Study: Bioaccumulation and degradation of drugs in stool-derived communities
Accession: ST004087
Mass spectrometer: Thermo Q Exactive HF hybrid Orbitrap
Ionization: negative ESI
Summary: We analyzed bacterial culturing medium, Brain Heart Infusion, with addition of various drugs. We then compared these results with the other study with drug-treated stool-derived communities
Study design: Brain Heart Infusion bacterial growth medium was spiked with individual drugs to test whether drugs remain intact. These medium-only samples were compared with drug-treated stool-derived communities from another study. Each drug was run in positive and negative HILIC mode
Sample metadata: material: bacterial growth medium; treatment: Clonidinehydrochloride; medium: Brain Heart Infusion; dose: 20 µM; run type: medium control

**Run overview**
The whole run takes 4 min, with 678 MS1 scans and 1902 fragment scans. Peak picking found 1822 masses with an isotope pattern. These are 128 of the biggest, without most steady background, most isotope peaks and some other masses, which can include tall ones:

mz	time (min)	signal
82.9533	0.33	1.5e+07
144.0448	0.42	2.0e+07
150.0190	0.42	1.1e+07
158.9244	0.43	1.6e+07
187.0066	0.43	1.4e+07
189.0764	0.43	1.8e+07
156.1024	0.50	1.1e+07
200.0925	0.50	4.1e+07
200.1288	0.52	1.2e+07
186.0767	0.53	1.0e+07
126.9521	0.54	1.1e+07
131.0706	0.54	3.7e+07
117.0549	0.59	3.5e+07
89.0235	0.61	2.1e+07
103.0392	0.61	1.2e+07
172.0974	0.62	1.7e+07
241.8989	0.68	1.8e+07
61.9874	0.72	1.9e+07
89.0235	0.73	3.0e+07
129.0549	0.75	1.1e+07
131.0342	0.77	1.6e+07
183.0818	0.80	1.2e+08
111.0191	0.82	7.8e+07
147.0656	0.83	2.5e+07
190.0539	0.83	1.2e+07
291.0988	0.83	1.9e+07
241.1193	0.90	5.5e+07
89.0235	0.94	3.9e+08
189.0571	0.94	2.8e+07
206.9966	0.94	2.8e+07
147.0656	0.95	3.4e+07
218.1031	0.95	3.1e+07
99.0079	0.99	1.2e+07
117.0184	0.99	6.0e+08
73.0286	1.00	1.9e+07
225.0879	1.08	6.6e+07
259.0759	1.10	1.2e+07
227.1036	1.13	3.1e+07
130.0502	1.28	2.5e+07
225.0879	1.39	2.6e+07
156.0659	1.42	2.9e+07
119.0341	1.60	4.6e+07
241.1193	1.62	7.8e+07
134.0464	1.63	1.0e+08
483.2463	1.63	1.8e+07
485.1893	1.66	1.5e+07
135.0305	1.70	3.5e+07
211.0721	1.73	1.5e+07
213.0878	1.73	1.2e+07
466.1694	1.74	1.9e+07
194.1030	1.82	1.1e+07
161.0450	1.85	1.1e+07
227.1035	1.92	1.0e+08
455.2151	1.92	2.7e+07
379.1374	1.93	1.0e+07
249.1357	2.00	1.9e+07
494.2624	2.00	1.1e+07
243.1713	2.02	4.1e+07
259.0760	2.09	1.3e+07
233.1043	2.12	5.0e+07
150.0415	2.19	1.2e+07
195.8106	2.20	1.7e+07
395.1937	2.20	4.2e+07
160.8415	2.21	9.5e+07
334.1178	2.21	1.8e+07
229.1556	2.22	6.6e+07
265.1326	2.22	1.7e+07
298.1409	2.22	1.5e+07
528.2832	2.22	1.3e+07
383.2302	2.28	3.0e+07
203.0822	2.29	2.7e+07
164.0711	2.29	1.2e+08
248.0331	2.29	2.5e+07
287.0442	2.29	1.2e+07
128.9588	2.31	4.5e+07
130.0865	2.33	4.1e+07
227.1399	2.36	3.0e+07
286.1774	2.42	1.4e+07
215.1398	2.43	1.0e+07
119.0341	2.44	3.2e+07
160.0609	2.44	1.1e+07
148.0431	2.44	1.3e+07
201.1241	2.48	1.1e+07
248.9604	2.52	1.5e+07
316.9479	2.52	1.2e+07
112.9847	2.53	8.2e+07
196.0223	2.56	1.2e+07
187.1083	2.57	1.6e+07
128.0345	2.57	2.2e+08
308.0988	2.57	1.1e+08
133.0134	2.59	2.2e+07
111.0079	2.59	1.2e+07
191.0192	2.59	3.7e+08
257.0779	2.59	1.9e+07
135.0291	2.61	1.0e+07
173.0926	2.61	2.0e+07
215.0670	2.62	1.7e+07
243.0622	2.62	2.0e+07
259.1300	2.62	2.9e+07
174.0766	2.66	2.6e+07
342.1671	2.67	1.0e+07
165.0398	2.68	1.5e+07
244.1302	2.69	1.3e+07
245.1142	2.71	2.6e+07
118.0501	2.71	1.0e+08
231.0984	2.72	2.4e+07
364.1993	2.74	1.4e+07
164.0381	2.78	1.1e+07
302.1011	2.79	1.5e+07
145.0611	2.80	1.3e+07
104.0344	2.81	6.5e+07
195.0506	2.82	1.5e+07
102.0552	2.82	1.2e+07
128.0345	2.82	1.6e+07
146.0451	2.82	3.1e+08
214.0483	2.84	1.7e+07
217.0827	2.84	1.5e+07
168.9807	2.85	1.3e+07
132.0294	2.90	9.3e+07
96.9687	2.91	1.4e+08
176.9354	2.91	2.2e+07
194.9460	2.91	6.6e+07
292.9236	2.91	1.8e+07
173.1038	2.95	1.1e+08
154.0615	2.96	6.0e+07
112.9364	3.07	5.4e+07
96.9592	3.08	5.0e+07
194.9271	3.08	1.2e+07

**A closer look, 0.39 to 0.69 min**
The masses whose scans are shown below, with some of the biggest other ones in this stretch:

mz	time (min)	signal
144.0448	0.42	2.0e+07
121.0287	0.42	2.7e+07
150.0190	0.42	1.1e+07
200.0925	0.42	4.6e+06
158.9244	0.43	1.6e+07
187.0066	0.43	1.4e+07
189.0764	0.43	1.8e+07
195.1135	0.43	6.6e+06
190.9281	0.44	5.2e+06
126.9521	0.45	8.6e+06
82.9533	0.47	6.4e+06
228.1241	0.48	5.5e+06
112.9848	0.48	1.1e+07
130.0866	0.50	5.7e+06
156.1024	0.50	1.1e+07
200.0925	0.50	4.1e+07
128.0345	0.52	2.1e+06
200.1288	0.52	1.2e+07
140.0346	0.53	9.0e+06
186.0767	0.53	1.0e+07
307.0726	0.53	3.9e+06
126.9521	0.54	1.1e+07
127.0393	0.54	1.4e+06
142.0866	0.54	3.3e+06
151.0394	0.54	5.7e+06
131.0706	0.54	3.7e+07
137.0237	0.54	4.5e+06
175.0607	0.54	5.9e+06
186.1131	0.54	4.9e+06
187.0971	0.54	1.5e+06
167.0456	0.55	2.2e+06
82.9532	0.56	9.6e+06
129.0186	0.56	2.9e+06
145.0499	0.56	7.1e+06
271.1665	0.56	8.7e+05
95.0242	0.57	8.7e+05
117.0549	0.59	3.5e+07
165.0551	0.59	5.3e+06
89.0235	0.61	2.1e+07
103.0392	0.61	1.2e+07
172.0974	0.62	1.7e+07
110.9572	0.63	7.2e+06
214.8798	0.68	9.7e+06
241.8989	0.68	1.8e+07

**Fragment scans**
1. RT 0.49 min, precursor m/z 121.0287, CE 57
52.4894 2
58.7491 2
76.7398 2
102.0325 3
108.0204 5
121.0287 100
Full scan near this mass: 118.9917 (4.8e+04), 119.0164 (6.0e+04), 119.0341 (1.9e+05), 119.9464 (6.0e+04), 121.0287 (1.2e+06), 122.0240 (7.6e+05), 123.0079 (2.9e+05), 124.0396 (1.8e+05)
Ion formula C7H5O2-; adduct and structure open. This scan alone may not settle the call.

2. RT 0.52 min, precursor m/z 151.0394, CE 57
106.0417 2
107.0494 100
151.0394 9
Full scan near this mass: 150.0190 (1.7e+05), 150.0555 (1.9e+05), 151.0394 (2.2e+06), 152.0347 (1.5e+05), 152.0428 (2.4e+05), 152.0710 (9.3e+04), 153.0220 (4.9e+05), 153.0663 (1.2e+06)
Likely formula C8H8O3 ([M-H]-, ion C8H7O3-). Confidence 0.87. Class: Benzene and substituted derivatives.
Peak formulas, by exact mass: 107.0494 C7H7O- (CO2 lost) | 151.0394 C8H7O3- (precursor)
Chance of each structure for C8H8O3 [M-H]-: 4-hydroxy-3-methylbenzoic acid, Cc1cc(C(=O)O)ccc1O: 0.28 | 3-Methylsalicylic acid, Cc1cccc(C(=O)O)c1O: 0.06 | 2-Hydroxyphenylacetic acid, O=C(O)Cc1ccccc1O: 0.06 | 6-Methylsalicylic acid, Cc1cccc(O)c1C(=O)O: 0.05 | 5-Methylsalicylic acid, Cc1ccc(O)c(C(=O)O)c1: 0.05 | other: 0.50

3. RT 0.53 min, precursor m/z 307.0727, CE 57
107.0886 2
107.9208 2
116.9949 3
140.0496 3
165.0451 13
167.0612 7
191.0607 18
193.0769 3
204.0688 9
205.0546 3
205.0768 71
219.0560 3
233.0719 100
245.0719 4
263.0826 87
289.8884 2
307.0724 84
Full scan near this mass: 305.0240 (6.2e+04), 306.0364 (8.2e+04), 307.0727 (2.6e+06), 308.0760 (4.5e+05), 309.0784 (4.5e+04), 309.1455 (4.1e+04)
[M-H]- of C17H12N2O4, probably Flazin, O=C(O)c1cc2c([nH]c3ccccc32)c(-c2ccc(CO)o2)n1. Confidence 0.75. Class: Harmala alkaloids.
Peak formulas, by exact mass: 167.0612 C11H7N2- (C6H4O4 lost) | 191.0607 C13H7N2- (C4H4O4 lost) | 205.0768 C14H9N2- (C3H2O4 lost) | 233.0719 C15H9N2O- (C2H2O3 lost) | 245.0719 C16H9N2O- (CH2O3 lost) | 263.0826 C16H11N2O2- (CO2 lost) | 307.0724 C17H11N2O4- (precursor)
Chance of each structure for C17H12N2O4 [M-H]-: Flazin, O=C(O)c1cc2c([nH]c3ccccc32)c(-c2ccc(CO)o2)n1: 0.75 | other: 0.25

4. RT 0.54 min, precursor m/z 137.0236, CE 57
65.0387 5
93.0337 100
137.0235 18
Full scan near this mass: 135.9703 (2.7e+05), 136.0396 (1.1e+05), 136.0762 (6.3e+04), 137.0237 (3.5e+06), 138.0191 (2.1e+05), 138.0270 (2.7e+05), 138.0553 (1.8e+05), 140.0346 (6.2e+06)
Likely formula C7H6O3 ([M-H]-, ion C7H5O3-). Confidence 0.89.
Peak formulas, by exact mass: 65.0387 C5H5- (C2O3 lost) | 93.0337 C6H5O- (CO2 lost) | 137.0235 C7H5O3- (precursor)
Chance of each structure for C7H6O3 [M-H]-: 7-oxabicyclo[4.1.0]hepta-2,4-diene-2-carboxylic acid, O=C(O)C1=CC=CC2OC12: 0.26 | Salicylic acid, O=C(O)c1ccccc1O: 0.12 | 4-Hydroxybenzoic acid, O=C(O)c1ccc(O)cc1: 0.07 | other: 0.55

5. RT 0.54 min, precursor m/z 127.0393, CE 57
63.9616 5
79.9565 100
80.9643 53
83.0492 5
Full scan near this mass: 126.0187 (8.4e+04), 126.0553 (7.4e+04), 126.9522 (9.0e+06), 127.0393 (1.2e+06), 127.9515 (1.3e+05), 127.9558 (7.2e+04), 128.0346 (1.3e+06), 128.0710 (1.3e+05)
Likely inorganic or metal-containing ion. Confidence 0.80. The spectrum may be mixed.

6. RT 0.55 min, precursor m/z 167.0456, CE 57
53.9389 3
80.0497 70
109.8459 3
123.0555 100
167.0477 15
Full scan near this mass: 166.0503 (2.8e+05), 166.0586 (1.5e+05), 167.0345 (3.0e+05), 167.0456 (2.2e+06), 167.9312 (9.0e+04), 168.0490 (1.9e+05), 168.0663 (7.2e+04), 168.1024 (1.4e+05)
Likely formula C7H8N2O3 ([M-H]-, ion C7H7N2O3-). Confidence 0.89.
Peak formulas, by exact mass: 80.0497 C5H6N- (C2HNO3 lost) | 123.0555 C6H7N2O- (CO2 lost)

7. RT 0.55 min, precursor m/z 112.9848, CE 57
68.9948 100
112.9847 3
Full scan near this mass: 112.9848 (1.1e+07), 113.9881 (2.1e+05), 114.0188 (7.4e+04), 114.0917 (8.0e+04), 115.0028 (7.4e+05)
[M-H]- of C2HF3O2, probably Trifluoroacetic acid, O=C(O)C(F)(F)F. Confidence 0.78. Class: Carboxylic acids and derivatives. This scan alone may not settle the call.
Peak formulas, by exact mass: 68.9948 CF3- (CO2 lost) | 112.9847 C2F3O2- (precursor)
Chance of each structure for C2HF3O2 [M-H]-: Trifluoroacetic acid, O=C(O)C(F)(F)F: 0.78 | other: 0.22

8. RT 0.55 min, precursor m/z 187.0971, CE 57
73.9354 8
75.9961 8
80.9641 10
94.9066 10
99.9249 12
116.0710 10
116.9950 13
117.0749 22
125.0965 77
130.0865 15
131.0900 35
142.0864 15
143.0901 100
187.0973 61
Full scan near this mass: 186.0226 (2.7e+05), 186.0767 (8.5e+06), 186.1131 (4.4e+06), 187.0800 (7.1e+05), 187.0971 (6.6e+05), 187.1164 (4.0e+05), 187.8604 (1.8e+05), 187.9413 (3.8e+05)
Ion formula C9H15O4-; adduct and structure open. Much of the strong signal is not assigned to this ion. The spectrum may be mixed.

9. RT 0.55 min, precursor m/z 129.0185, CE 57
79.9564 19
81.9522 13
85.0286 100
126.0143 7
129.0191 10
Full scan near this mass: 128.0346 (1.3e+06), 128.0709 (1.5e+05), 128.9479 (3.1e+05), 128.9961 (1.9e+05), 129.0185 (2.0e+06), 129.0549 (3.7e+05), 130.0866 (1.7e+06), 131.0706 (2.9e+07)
Likely formula C5H6O4 ([M-H]-, ion C5H5O4-). Confidence 0.80.
Peak formulas, by exact mass: 85.0286 C4H5O2- (CO2 lost) | 129.0191 C5H5O4- (precursor)
Chance of each structure for C5H6O4 [M-H]-: Citraconic acid, CC(=CC(=O)O)C(=O)O: 0.11 | Itaconic acid, C=C(CC(=O)O)C(=O)O: 0.07 | 2-(4-oxooxetan-2-yl)acetic acid, O=C(O)CC1CC(=O)O1: 0.05 | 3-acetyloxirane-2-carboxylic acid, CC(=O)C1OC1C(=O)O: 0.03 | other: 0.74

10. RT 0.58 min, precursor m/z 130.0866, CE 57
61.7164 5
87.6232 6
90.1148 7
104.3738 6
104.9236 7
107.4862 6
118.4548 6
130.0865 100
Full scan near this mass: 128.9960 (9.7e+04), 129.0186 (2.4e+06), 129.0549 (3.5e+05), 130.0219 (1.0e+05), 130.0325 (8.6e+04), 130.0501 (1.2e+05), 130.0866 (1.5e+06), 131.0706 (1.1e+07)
Tentative composition C6H12NO2-. This scan alone may not settle the call.

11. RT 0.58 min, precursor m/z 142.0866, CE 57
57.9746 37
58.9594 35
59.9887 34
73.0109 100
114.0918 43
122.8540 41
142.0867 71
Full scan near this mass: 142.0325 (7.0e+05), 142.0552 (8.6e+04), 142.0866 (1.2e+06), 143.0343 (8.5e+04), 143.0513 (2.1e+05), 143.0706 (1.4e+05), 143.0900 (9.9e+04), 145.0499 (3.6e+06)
Tentative composition C7H12NO2-. May be an in-source fragment. Much of the strong signal is not assigned to this ion.

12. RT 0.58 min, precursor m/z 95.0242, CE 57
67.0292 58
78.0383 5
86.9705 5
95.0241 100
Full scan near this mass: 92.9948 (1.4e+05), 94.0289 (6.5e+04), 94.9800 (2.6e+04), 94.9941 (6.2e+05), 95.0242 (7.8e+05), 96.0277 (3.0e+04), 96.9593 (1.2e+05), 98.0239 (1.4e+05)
Tentative composition C4H3N2O-. This scan alone may not settle the call. Confidence 0.74.
Peak formulas, by exact mass: 67.0292 C3H3N2- (CO lost) | 95.0241 C4H3N2O- (precursor)
Chance of each structure for C4H4N2O [M-H]-: 1H-pyrimidin-6-one, O=c1ccnc[nH]1: 0.14 | other: 0.86

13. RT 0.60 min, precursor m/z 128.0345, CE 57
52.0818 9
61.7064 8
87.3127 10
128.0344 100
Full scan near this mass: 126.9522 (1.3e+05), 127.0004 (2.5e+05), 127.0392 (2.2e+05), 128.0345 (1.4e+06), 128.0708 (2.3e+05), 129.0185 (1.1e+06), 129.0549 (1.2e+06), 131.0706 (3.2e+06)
Tentative composition C5H6NO3-. This scan alone may not settle the call.

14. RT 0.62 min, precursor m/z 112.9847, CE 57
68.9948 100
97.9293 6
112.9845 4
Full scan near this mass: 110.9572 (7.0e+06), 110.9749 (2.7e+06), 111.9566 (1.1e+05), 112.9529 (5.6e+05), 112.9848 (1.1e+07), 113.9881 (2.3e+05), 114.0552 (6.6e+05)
[M-H]- of C2HF3O2, probably Trifluoroacetic acid, O=C(O)C(F)(F)F. Confidence 0.82. Class: Carboxylic acids and derivatives.
Peak formulas, by exact mass: 68.9948 CF3- (CO2 lost) | 112.9845 C2F3O2- (precursor)
Chance of each structure for C2HF3O2 [M-H]-: Trifluoroacetic acid, O=C(O)C(F)(F)F: 0.82 | other: 0.18

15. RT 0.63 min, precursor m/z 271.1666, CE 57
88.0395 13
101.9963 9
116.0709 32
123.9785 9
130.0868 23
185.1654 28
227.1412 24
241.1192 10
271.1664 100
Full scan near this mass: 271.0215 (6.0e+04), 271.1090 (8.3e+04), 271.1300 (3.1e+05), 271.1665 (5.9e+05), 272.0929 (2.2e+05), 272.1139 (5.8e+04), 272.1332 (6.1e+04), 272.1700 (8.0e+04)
Tentative composition C13H23N2O4-. Confidence 0.82. Class: Carboxylic acids and derivatives. This scan alone may not settle the call.
Peak formulas, by exact mass: 88.0395 C3H6NO2- (C10H17NO2 lost) | 116.0709 C5H10NO2- (C8H13NO2 lost) | 130.0868 C6H12NO2- (C7H11NO2 lost) | 185.1654 C10H21N2O- (C3H2O3 lost) | 241.1192 C11H17N2O4- (C2H6 lost) | 271.1664 C13H23N2O4- (precursor)

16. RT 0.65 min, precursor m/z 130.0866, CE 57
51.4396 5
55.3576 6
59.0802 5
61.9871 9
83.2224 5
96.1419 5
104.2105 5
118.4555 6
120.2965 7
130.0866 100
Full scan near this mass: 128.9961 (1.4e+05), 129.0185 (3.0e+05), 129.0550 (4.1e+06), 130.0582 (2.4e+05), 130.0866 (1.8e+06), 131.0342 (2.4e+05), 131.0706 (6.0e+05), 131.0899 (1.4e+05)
Ion formula C6H12NO2-; adduct and structure open. This scan alone may not settle the call.

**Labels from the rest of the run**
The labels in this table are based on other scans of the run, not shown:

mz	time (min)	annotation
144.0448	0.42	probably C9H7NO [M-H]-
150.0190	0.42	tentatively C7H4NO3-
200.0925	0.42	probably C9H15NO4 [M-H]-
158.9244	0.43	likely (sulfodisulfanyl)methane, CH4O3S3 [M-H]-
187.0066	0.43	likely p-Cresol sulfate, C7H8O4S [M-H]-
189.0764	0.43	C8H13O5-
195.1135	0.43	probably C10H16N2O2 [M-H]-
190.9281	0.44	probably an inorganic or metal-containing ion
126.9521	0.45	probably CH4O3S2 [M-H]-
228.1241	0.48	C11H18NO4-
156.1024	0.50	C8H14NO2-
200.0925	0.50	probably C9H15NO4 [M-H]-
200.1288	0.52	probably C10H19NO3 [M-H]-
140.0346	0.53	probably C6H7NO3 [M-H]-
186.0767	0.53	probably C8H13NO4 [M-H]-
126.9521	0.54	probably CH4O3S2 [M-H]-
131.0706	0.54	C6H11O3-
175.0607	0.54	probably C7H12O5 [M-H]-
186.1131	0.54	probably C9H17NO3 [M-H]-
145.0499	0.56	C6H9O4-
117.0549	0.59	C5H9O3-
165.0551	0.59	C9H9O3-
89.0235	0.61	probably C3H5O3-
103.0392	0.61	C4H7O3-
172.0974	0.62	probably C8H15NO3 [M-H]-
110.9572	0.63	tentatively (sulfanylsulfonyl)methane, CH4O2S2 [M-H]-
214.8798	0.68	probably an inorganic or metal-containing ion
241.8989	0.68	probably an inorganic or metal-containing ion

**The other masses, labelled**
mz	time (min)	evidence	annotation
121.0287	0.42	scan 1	probably C7H5O2-
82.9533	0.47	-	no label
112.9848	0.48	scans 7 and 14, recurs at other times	likely Trifluoroacetic acid, C2HF3O2 [M-H]-, usually a lab contaminant (perhaps background, or a peak's tail)
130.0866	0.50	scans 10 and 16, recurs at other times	tentatively C6H12NO2- (perhaps background, or a peak's tail)
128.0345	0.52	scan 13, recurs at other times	tentatively C5H6NO3- (perhaps background, or a peak's tail)
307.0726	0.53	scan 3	likely Flazin, C17H12N2O4 [M-H]-
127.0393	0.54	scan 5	probably an inorganic or metal-containing ion
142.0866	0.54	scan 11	tentatively C7H12NO2- (the spectrum may be mixed)
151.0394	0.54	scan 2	probably C8H8O3 [M-H]-
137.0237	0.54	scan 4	probably C7H6O3 [M-H]-
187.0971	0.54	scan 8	probably C9H15O4- (the spectrum may be mixed)
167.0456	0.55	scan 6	probably C7H8N2O3 [M-H]-
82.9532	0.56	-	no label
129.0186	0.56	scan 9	probably C5H6O4 [M-H]-
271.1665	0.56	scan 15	tentatively C13H23N2O4-
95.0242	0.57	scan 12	tentatively C4H3N2O-